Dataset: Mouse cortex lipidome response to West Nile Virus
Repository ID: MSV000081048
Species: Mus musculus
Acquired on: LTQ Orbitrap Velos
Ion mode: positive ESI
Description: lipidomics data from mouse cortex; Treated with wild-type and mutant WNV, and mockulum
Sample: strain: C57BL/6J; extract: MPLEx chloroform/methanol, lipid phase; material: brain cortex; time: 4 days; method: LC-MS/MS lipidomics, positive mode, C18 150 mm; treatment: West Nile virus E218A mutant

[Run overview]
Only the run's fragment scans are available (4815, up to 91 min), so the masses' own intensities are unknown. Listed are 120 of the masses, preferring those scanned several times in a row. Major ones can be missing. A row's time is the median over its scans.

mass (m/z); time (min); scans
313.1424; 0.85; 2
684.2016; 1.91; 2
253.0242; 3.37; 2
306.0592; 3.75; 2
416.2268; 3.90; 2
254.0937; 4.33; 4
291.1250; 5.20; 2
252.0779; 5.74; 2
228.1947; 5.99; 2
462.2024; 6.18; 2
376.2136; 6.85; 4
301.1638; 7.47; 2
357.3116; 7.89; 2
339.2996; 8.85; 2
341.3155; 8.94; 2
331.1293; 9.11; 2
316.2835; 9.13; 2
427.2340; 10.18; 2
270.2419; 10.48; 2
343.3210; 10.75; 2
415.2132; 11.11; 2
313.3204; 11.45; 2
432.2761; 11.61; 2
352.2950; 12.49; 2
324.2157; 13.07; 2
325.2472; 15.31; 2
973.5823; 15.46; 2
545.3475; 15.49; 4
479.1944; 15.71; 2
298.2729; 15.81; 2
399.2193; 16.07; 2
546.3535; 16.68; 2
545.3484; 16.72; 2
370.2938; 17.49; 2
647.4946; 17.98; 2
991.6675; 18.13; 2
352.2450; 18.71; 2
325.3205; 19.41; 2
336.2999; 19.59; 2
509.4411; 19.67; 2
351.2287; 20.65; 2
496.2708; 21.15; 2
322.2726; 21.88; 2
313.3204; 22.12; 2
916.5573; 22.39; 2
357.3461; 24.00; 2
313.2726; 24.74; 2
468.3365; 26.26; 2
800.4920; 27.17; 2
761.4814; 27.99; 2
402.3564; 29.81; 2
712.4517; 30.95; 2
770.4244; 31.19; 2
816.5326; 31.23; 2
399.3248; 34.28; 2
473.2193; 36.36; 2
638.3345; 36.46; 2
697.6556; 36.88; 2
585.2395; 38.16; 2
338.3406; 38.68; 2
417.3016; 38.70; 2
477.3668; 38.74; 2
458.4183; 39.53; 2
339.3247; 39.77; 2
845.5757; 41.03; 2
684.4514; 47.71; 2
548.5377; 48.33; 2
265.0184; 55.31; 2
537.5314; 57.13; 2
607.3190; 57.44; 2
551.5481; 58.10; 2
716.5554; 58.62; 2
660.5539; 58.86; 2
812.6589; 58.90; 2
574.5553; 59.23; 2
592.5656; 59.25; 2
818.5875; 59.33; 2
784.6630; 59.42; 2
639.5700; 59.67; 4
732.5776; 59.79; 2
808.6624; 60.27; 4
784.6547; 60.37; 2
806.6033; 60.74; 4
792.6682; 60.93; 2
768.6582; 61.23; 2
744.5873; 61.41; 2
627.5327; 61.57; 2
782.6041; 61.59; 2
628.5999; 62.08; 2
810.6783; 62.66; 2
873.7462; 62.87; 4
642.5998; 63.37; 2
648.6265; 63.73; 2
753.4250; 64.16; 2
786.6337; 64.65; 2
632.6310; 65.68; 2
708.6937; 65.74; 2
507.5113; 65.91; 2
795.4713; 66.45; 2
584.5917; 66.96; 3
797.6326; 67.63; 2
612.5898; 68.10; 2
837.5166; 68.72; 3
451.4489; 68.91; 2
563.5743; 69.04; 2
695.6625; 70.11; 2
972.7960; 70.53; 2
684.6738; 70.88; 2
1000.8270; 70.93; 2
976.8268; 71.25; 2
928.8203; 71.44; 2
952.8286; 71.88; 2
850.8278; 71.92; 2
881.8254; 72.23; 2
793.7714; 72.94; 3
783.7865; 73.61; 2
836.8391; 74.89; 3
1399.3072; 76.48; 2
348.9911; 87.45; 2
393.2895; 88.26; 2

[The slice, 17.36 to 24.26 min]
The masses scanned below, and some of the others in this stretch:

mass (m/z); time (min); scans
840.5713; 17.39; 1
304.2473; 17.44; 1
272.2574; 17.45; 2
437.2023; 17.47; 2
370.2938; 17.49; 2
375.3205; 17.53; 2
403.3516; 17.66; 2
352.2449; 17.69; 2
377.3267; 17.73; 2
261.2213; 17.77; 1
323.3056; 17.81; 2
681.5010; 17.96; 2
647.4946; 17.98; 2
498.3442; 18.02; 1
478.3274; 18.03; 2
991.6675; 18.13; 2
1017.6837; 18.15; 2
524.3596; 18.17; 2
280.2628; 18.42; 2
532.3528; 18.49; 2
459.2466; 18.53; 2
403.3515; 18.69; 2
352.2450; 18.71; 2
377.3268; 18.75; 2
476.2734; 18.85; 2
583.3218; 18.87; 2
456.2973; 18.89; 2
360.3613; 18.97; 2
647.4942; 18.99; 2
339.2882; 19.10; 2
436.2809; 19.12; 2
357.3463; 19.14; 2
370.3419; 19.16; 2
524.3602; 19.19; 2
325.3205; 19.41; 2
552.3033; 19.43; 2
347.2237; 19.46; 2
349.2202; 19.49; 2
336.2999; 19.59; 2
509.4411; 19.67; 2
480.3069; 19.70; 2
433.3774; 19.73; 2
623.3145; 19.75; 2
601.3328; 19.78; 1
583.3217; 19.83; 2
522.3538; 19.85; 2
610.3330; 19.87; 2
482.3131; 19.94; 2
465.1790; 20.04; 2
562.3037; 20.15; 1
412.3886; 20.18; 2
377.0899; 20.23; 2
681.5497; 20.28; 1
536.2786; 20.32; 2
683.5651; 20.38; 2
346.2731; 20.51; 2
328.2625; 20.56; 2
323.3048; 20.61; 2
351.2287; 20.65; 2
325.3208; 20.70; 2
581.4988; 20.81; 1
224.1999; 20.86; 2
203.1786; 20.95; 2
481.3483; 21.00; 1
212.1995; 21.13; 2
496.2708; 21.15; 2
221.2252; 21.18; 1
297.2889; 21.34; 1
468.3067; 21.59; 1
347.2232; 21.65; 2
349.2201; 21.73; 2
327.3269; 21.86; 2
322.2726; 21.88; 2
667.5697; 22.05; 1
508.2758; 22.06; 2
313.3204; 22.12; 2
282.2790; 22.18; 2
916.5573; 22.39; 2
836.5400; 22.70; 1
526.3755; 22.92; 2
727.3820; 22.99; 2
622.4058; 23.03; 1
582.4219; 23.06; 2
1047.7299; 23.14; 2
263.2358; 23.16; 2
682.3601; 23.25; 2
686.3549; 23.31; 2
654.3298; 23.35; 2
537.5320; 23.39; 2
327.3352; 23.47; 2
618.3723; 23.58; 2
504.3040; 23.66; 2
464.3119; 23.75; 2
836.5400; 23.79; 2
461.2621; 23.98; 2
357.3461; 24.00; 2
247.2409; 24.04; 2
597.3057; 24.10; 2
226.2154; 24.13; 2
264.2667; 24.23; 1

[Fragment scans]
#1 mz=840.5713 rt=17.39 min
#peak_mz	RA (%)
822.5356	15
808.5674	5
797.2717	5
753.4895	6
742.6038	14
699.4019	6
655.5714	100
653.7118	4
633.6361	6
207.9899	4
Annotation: Likely the lipid PS 40:4 (C46H82NO10P, [M+H]+). Estimated probability 0.74.
Peak assignments:
  822.5356 C46H79O10P+•

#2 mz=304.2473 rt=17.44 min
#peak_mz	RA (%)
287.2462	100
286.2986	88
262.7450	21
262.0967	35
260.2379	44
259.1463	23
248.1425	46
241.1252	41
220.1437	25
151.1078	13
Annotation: Ion formula probably C16H34NO4+. Some main peaks are unassigned, so the spectrum may be mixed.

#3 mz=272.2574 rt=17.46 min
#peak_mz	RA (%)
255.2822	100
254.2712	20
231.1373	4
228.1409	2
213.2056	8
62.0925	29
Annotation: Composition C16H34NO2+; not identified further. Some main peaks are unassigned, so the spectrum may be mixed.

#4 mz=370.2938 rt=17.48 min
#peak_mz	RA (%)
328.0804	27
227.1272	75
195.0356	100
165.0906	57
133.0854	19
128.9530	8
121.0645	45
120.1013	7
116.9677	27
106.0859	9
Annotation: C21H40NO4+; most likely C21H36O4 as [M+NH4]+. No structure assigned. Estimated probability 0.92.
Peak assignments:
  227.1272 C12H19O4+
  165.0906 C10H13O2+
  121.0645 C8H9O+

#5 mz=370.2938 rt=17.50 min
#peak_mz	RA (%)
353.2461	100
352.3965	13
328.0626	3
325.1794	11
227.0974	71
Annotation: Composition C21H40NO4+; not identified further. A better scan would help confirm this. Some main peaks are unassigned, so the spectrum may be mixed.

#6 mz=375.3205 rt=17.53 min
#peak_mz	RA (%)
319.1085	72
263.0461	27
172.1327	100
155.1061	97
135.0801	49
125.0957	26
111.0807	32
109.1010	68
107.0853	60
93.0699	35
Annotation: Small ions: 135.0801 C9H11O+, 125.0957 C8H13O+, 111.0807 C7H11O+, 109.1010 C8H13+, 107.0853 C8H11+, 93.0699 C7H9+.

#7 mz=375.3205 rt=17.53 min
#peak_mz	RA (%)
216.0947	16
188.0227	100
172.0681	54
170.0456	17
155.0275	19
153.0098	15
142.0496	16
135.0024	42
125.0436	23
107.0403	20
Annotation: Small ions: 142.0496 C6H8NO3+.

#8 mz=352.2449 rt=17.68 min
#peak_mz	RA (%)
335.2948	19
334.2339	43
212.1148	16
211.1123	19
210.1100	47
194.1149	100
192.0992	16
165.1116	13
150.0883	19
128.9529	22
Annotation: Formula candidates: C18H35NNaO4+ 0.11.

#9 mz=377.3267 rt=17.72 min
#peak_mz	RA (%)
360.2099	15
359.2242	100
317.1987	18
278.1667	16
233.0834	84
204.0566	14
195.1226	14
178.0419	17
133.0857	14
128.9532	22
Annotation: Small ions: 133.0857 C6H13O3+.

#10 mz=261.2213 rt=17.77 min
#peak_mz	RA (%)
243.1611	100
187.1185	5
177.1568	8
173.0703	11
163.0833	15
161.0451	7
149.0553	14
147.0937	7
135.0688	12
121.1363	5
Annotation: Ion formula probably C18H29O+. A better scan would help confirm this. Some main peaks are unassigned, so the spectrum may be mixed.

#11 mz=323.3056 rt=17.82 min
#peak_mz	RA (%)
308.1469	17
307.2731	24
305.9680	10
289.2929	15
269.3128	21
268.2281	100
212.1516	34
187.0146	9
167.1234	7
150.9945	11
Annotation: Ion formula probably C20H39N2O+. A better scan would help confirm this. Some main peaks are unassigned, so the spectrum may be mixed.

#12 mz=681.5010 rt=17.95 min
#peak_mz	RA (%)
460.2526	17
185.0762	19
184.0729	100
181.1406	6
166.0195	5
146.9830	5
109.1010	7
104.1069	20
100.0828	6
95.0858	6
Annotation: Small ions: 109.1010 C8H13+, 104.1069 C5H14NO+, 95.0858 C7H11+. Commonly read as 104.1069 (choline), though other structures fit.

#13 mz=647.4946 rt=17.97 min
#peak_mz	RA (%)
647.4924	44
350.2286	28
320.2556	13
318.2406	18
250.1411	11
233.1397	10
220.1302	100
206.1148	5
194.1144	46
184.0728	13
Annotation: C36H68N2NaO6+; most likely C36H68N2O6 as [M+Na]+. No structure assigned. Estimated probability 0.76.
Peak assignments:
  647.4924 C36H68N2NaO6+ precursor
  350.2286 C18H33NNaO4+
  320.2556 C18H35NNaO2+
  318.2406 C18H33NNaO2+
  250.1411 C12H21NNaO3+
  233.1397 C14H19NO2+•
  220.1302 C11H19NNaO2+
  206.1148 C10H17NNaO2+
  194.1144 C9H17NNaO2+

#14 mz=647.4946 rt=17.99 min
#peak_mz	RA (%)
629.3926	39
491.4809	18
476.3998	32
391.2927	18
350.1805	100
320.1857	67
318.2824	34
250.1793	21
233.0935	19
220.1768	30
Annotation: C36H68N2NaO6+; most likely C36H68N2O6 as [M+Na]+. No structure assigned. A better scan would help confirm this. Estimated probability 0.72.
Peak assignments:
  476.3998 C34H52O+•
  391.2927 C21H40N2NaO3+
  350.1805 C16H27N2NaO5+•
  320.1857 C18H26NO4+
  250.1793 C15H24NO2+

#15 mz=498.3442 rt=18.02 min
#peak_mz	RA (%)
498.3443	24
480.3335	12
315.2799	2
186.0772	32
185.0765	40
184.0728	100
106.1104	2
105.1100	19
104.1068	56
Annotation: Ion formula probably C24H51NO7P+. The selected precursor is its M+2 isotope peak. Estimated probability 0.68.

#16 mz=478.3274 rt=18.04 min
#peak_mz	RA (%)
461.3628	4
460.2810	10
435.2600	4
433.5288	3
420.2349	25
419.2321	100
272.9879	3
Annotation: Composition C24H49NO6P+; not identified further. A better scan would help confirm this.

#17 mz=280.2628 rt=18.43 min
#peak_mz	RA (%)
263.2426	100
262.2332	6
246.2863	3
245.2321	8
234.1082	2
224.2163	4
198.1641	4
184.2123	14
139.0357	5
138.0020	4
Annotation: Ion formula probably C18H34NO+.

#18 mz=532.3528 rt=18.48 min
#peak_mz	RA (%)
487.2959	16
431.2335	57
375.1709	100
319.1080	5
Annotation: Losses from the precursor: C2H7N to 487.2959. Formula candidates: C31H51NO4P+ 0.59. Top candidate: [M+H]+ of C31H50NO4P. If C31H51NO4P+: fragment formulas: 487.2959 C29H44O4P+, 431.2335 C25H36O4P+, 375.1709 C21H28O4P+, 319.1080 C17H20O4P+.

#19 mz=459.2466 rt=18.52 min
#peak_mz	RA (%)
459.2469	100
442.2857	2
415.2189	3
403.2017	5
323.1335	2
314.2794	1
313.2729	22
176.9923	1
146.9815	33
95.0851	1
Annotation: Tentatively C=COP(=O)(O)OCC(O)COC(=O)CCCCCCCCCCCCCCC or a related isomer (C21H41O7P, [M+Na]+). Estimated probability 0.50.
Peak assignments:
  459.2469 C21H41NaO7P+ precursor
  313.2729 C19H37O3+
  146.9815 C2H5NaO4P+
Structure candidates for C21H41O7P [M+Na]+, most likely first:
  C=COP(=O)(O)OCC(O)COC(=O)CCCCCCCCCCCCCCC: 25%
  CCCCCCCCCCCCCCCC(=O)OCC(O)COP1(=O)OCCO1 (in silico): 10%
  other: 65%

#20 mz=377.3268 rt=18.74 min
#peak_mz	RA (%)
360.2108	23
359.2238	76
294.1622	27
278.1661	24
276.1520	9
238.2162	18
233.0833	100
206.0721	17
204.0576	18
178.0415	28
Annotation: Not annotated.

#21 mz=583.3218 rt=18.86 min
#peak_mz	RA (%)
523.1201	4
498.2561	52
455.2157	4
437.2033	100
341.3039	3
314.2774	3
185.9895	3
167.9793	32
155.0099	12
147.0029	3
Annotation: Ion formula probably C27H52O11P+. A better scan would help confirm this.

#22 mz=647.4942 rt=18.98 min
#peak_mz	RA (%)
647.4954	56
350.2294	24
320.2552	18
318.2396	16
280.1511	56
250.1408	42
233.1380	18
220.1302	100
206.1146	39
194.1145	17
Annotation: C36H68N2NaO6+; most likely C36H68N2O6 as [M+Na]+. No structure assigned. Estimated probability 0.76.
Peak assignments:
  647.4954 C36H68N2NaO6+ precursor
  350.2294 C18H33NNaO4+
  320.2552 C18H35NNaO2+
  318.2396 C18H33NNaO2+
  280.1511 C13H23NNaO4+
  250.1408 C12H21NNaO3+
  233.1380 C11H21O5+
  220.1302 C11H19NNaO2+
  206.1146 C10H17NNaO2+
  194.1145 C9H17NNaO2+

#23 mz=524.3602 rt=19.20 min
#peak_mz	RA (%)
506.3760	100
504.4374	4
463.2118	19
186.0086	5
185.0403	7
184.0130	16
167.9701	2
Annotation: Ion formula probably C26H53NO7P+. The selected precursor is its M+2 isotope peak.

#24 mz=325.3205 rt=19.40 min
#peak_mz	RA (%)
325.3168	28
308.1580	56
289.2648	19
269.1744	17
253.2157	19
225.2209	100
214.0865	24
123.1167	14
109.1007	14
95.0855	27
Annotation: Ion formula probably C20H41N2O+. A better scan would help confirm this. Estimated probability 0.77.
Peak assignments:
  225.2209 C15H29O+
  123.1167 C9H15+
  109.1007 C8H13+
  95.0855 C7H11+

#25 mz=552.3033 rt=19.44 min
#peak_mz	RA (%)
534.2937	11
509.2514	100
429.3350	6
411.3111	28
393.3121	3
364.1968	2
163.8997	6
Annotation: Likely the lipid LPE 22:4 (C27H48NO7P, [M+Na]+). A better scan would help confirm this. Estimated probability 0.85.
Peak assignments:
  534.2937 C27H46NNaO6P+ (H2O lost)
  509.2514 C24H41NNaO7P+•
  429.3350 C26H46NaO3+

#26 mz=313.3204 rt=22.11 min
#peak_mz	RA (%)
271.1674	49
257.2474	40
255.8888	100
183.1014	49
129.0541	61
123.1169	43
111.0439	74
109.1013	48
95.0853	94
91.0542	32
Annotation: Small ions: 111.0439 C6H7O2+, 109.1013 C8H13+, 95.0853 C7H11+, 91.0542 C7H7+. Commonly read as 91.0542 (benzyl or tropylium), though other structures fit.

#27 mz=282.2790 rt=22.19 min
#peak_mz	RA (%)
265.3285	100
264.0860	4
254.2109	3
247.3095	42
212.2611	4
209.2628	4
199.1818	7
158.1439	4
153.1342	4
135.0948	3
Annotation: Composition C18H36NO+; not identified further. A better scan would help confirm this. Some main peaks are unassigned, so the spectrum may be mixed.

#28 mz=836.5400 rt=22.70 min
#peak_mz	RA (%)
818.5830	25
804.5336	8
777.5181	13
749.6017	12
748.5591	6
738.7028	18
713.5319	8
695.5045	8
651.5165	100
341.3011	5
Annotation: Ion formula probably C46H79NO10P+. Estimated probability 0.58.
Peak assignments:
  713.5319 C44H73O7+
  651.5165 C39H71O7+

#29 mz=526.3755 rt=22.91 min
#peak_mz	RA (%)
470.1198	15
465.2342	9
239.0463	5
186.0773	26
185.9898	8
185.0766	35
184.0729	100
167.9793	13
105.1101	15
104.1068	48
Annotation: Composition C26H55NO7P+; not identified further. The selected precursor is its M+2 isotope peak. Estimated probability 0.93.

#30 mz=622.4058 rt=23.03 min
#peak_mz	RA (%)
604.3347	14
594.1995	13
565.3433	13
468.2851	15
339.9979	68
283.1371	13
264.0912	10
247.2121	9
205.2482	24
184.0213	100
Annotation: Formula candidates: C31H61NO9P+ 0.33.

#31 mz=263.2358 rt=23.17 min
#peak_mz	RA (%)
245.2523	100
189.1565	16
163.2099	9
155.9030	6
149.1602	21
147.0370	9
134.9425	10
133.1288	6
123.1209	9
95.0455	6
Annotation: Composition C18H31O+; not identified further. A better scan would help confirm this. Some main peaks are unassigned, so the spectrum may be mixed.

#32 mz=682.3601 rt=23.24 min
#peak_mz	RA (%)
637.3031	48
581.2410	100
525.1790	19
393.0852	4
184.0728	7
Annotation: Losses from the precursor: C2H7N to 637.3031. Formula candidates: C31H56NO15+ 0.23.

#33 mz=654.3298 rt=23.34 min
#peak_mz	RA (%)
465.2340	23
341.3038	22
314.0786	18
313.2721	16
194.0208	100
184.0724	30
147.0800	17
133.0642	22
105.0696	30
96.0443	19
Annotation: Small ions: 105.0696 C8H9+, 96.0443 C5H6NO+. Formula candidates: C33H54NO8P2+ 0.09.

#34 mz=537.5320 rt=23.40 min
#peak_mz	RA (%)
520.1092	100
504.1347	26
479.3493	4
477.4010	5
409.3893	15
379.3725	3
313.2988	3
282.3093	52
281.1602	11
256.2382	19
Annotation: Ion formula probably C34H69N2O2+. A better scan would help confirm this. Some main peaks are unassigned, so the spectrum may be mixed.

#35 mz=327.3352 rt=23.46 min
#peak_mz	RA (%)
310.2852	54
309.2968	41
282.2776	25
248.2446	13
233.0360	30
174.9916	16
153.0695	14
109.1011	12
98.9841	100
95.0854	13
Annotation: Ion formula probably C20H43N2O+. A better scan would help confirm this.

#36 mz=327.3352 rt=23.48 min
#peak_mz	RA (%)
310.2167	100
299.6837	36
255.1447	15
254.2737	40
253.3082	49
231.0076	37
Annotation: Ion formula probably C20H43N2O+. A better scan would help confirm this.

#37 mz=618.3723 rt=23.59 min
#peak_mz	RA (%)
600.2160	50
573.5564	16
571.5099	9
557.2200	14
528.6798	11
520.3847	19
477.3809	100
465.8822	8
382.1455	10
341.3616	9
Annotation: Composition C31H57NO9P+; not identified further. A better scan would help confirm this.

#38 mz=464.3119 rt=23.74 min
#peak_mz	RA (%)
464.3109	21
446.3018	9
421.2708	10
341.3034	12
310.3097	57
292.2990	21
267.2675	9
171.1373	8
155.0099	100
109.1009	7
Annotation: C23H47NO6P+; most likely C23H46NO6P as [M+H]+. No structure assigned. Estimated probability 0.78. Likely class: Glycerophospholipids.
Peak assignments:
  464.3109 C23H47NO6P+ precursor
  446.3018 C23H45NO5P+ (H2O lost)
  421.2708 C21H42O6P+ (C2H5N lost)
  341.3034 C21H41O3+
  310.3097 C20H40NO+
  292.2990 C20H38N+
  267.2675 C18H35O+
  171.1373 C10H19O2+
  155.0099 C3H8O5P+
  109.1009 C8H13+

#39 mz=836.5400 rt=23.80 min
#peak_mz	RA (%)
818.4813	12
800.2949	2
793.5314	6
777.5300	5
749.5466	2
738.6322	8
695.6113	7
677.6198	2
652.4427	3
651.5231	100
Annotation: Ion formula probably C46H79NO10P+. Estimated probability 0.74.

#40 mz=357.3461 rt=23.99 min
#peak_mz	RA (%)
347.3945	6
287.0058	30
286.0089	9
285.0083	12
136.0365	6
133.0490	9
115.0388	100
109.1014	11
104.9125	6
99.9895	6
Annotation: Small ions: 115.0388 C5H7O3+, 109.1014 C8H13+.

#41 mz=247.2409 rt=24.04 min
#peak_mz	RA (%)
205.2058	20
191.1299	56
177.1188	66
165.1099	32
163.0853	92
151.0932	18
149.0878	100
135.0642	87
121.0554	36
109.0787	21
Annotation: Composition C18H31+; not identified further. A better scan would help confirm this. Some main peaks are unassigned, so the spectrum may be mixed.

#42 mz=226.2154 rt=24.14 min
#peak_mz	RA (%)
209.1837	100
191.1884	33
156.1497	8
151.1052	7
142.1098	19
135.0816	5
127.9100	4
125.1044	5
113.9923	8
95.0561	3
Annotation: Composition C14H28NO+; not identified further. A better scan would help confirm this. Some main peaks are unassigned, so the spectrum may be mixed.

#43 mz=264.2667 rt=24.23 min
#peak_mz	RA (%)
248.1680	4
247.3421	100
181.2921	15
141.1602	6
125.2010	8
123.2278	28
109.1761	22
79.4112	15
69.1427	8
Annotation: Ion formula probably C18H34N+. A better scan would help confirm this. Some main peaks are unassigned, so the spectrum may be mixed.

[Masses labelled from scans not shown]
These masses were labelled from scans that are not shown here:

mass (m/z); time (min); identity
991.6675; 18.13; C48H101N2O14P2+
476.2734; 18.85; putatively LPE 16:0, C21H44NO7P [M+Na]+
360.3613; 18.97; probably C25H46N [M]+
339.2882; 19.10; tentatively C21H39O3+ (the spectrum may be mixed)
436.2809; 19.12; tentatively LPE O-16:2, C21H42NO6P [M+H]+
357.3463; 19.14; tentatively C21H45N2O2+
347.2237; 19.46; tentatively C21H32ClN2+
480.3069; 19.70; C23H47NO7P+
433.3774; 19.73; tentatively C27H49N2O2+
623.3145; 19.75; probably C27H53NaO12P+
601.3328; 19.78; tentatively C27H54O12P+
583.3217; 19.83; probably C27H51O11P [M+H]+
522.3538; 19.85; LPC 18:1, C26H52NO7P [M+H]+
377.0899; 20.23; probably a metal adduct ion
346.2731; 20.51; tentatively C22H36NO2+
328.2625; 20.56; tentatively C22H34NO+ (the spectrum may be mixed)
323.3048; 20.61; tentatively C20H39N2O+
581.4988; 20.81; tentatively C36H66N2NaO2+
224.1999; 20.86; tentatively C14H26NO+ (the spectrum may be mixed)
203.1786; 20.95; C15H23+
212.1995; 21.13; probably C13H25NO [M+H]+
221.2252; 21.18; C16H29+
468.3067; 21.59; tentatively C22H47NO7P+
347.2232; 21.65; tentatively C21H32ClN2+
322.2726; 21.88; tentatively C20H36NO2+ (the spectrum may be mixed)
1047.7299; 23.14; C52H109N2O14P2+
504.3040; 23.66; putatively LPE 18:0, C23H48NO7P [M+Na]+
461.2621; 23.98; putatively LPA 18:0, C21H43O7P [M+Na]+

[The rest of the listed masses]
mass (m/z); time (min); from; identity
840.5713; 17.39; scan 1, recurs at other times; likely PS 40:4, C46H82NO10P [M+H]+ (perhaps background, or a peak's tail)
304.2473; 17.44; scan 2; tentatively C16H34NO4+ (the spectrum may be mixed)
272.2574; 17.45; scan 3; probably C16H34NO2+ (the spectrum may be mixed)
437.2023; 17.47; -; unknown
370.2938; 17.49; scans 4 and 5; probably C21H36O4 [M+NH4]+
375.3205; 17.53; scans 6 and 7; unknown
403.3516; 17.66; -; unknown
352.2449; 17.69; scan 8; unknown
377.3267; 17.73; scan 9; unknown
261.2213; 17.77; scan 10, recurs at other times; tentatively C18H29O+ (the spectrum may be mixed) (perhaps background, or a peak's tail)
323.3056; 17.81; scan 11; tentatively C20H39N2O+ (the spectrum may be mixed)
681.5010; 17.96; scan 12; unknown
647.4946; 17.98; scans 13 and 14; probably C36H68N2O6 [M+Na]+
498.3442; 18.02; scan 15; perhaps an isotope peak of C24H51NO7P+
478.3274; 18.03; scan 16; probably C24H49NO6P+
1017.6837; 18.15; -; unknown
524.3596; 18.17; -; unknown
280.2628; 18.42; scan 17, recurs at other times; tentatively C18H34NO+ (perhaps background, or a peak's tail)
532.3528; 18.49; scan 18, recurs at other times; unknown (perhaps background, or a peak's tail)
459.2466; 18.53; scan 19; tentatively C=COP(=O)(O)OCC(O)COC(=O)CCCCCCCCCCCCCCC or an isomer, C21H41O7P [M+Na]+
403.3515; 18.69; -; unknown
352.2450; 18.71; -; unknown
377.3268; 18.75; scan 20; unknown
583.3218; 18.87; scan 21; tentatively C27H52O11P+
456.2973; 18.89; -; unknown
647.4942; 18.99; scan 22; probably C36H68N2O6 [M+Na]+
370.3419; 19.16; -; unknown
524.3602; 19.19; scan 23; perhaps an isotope peak of C26H53NO7P+
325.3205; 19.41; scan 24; tentatively C20H41N2O+
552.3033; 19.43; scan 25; likely LPE 22:4, C27H48NO7P [M+Na]+
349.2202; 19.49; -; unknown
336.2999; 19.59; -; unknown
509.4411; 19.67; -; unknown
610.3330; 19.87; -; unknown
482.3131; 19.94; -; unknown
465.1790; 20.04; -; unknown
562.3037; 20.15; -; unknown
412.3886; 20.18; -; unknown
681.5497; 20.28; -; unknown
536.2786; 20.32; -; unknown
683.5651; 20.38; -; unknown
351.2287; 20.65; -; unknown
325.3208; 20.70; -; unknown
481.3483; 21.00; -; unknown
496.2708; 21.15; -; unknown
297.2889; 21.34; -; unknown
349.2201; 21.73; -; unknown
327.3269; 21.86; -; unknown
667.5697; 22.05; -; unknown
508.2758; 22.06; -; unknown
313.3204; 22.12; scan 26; unknown
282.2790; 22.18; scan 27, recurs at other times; probably C18H36NO+ (the spectrum may be mixed) (perhaps background, or a peak's tail)
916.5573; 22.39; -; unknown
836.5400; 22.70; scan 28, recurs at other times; tentatively C46H79NO10P+ (perhaps background, or a peak's tail)
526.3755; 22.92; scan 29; perhaps an isotope peak of C26H55NO7P+
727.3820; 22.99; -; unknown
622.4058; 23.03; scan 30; unknown
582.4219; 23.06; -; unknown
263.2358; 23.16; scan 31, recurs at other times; probably C18H31O+ (the spectrum may be mixed) (perhaps background, or a peak's tail)
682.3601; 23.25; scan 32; unknown
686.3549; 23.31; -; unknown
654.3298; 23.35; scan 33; unknown
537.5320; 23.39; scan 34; tentatively C34H69N2O2+ (the spectrum may be mixed)
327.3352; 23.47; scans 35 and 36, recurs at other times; tentatively C20H43N2O+ (perhaps background, or a peak's tail)
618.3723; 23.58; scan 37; probably C31H57NO9P+
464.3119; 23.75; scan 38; probably C23H46NO6P [M+H]+
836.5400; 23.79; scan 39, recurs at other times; tentatively C46H79NO10P+ (perhaps background, or a peak's tail)
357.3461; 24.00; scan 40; unknown
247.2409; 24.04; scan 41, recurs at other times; probably C18H31+ (the spectrum may be mixed) (perhaps background, or a peak's tail)
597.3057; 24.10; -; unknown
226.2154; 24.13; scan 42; probably C14H28NO+ (the spectrum may be mixed)
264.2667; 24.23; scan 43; tentatively C18H34N+ (the spectrum may be mixed)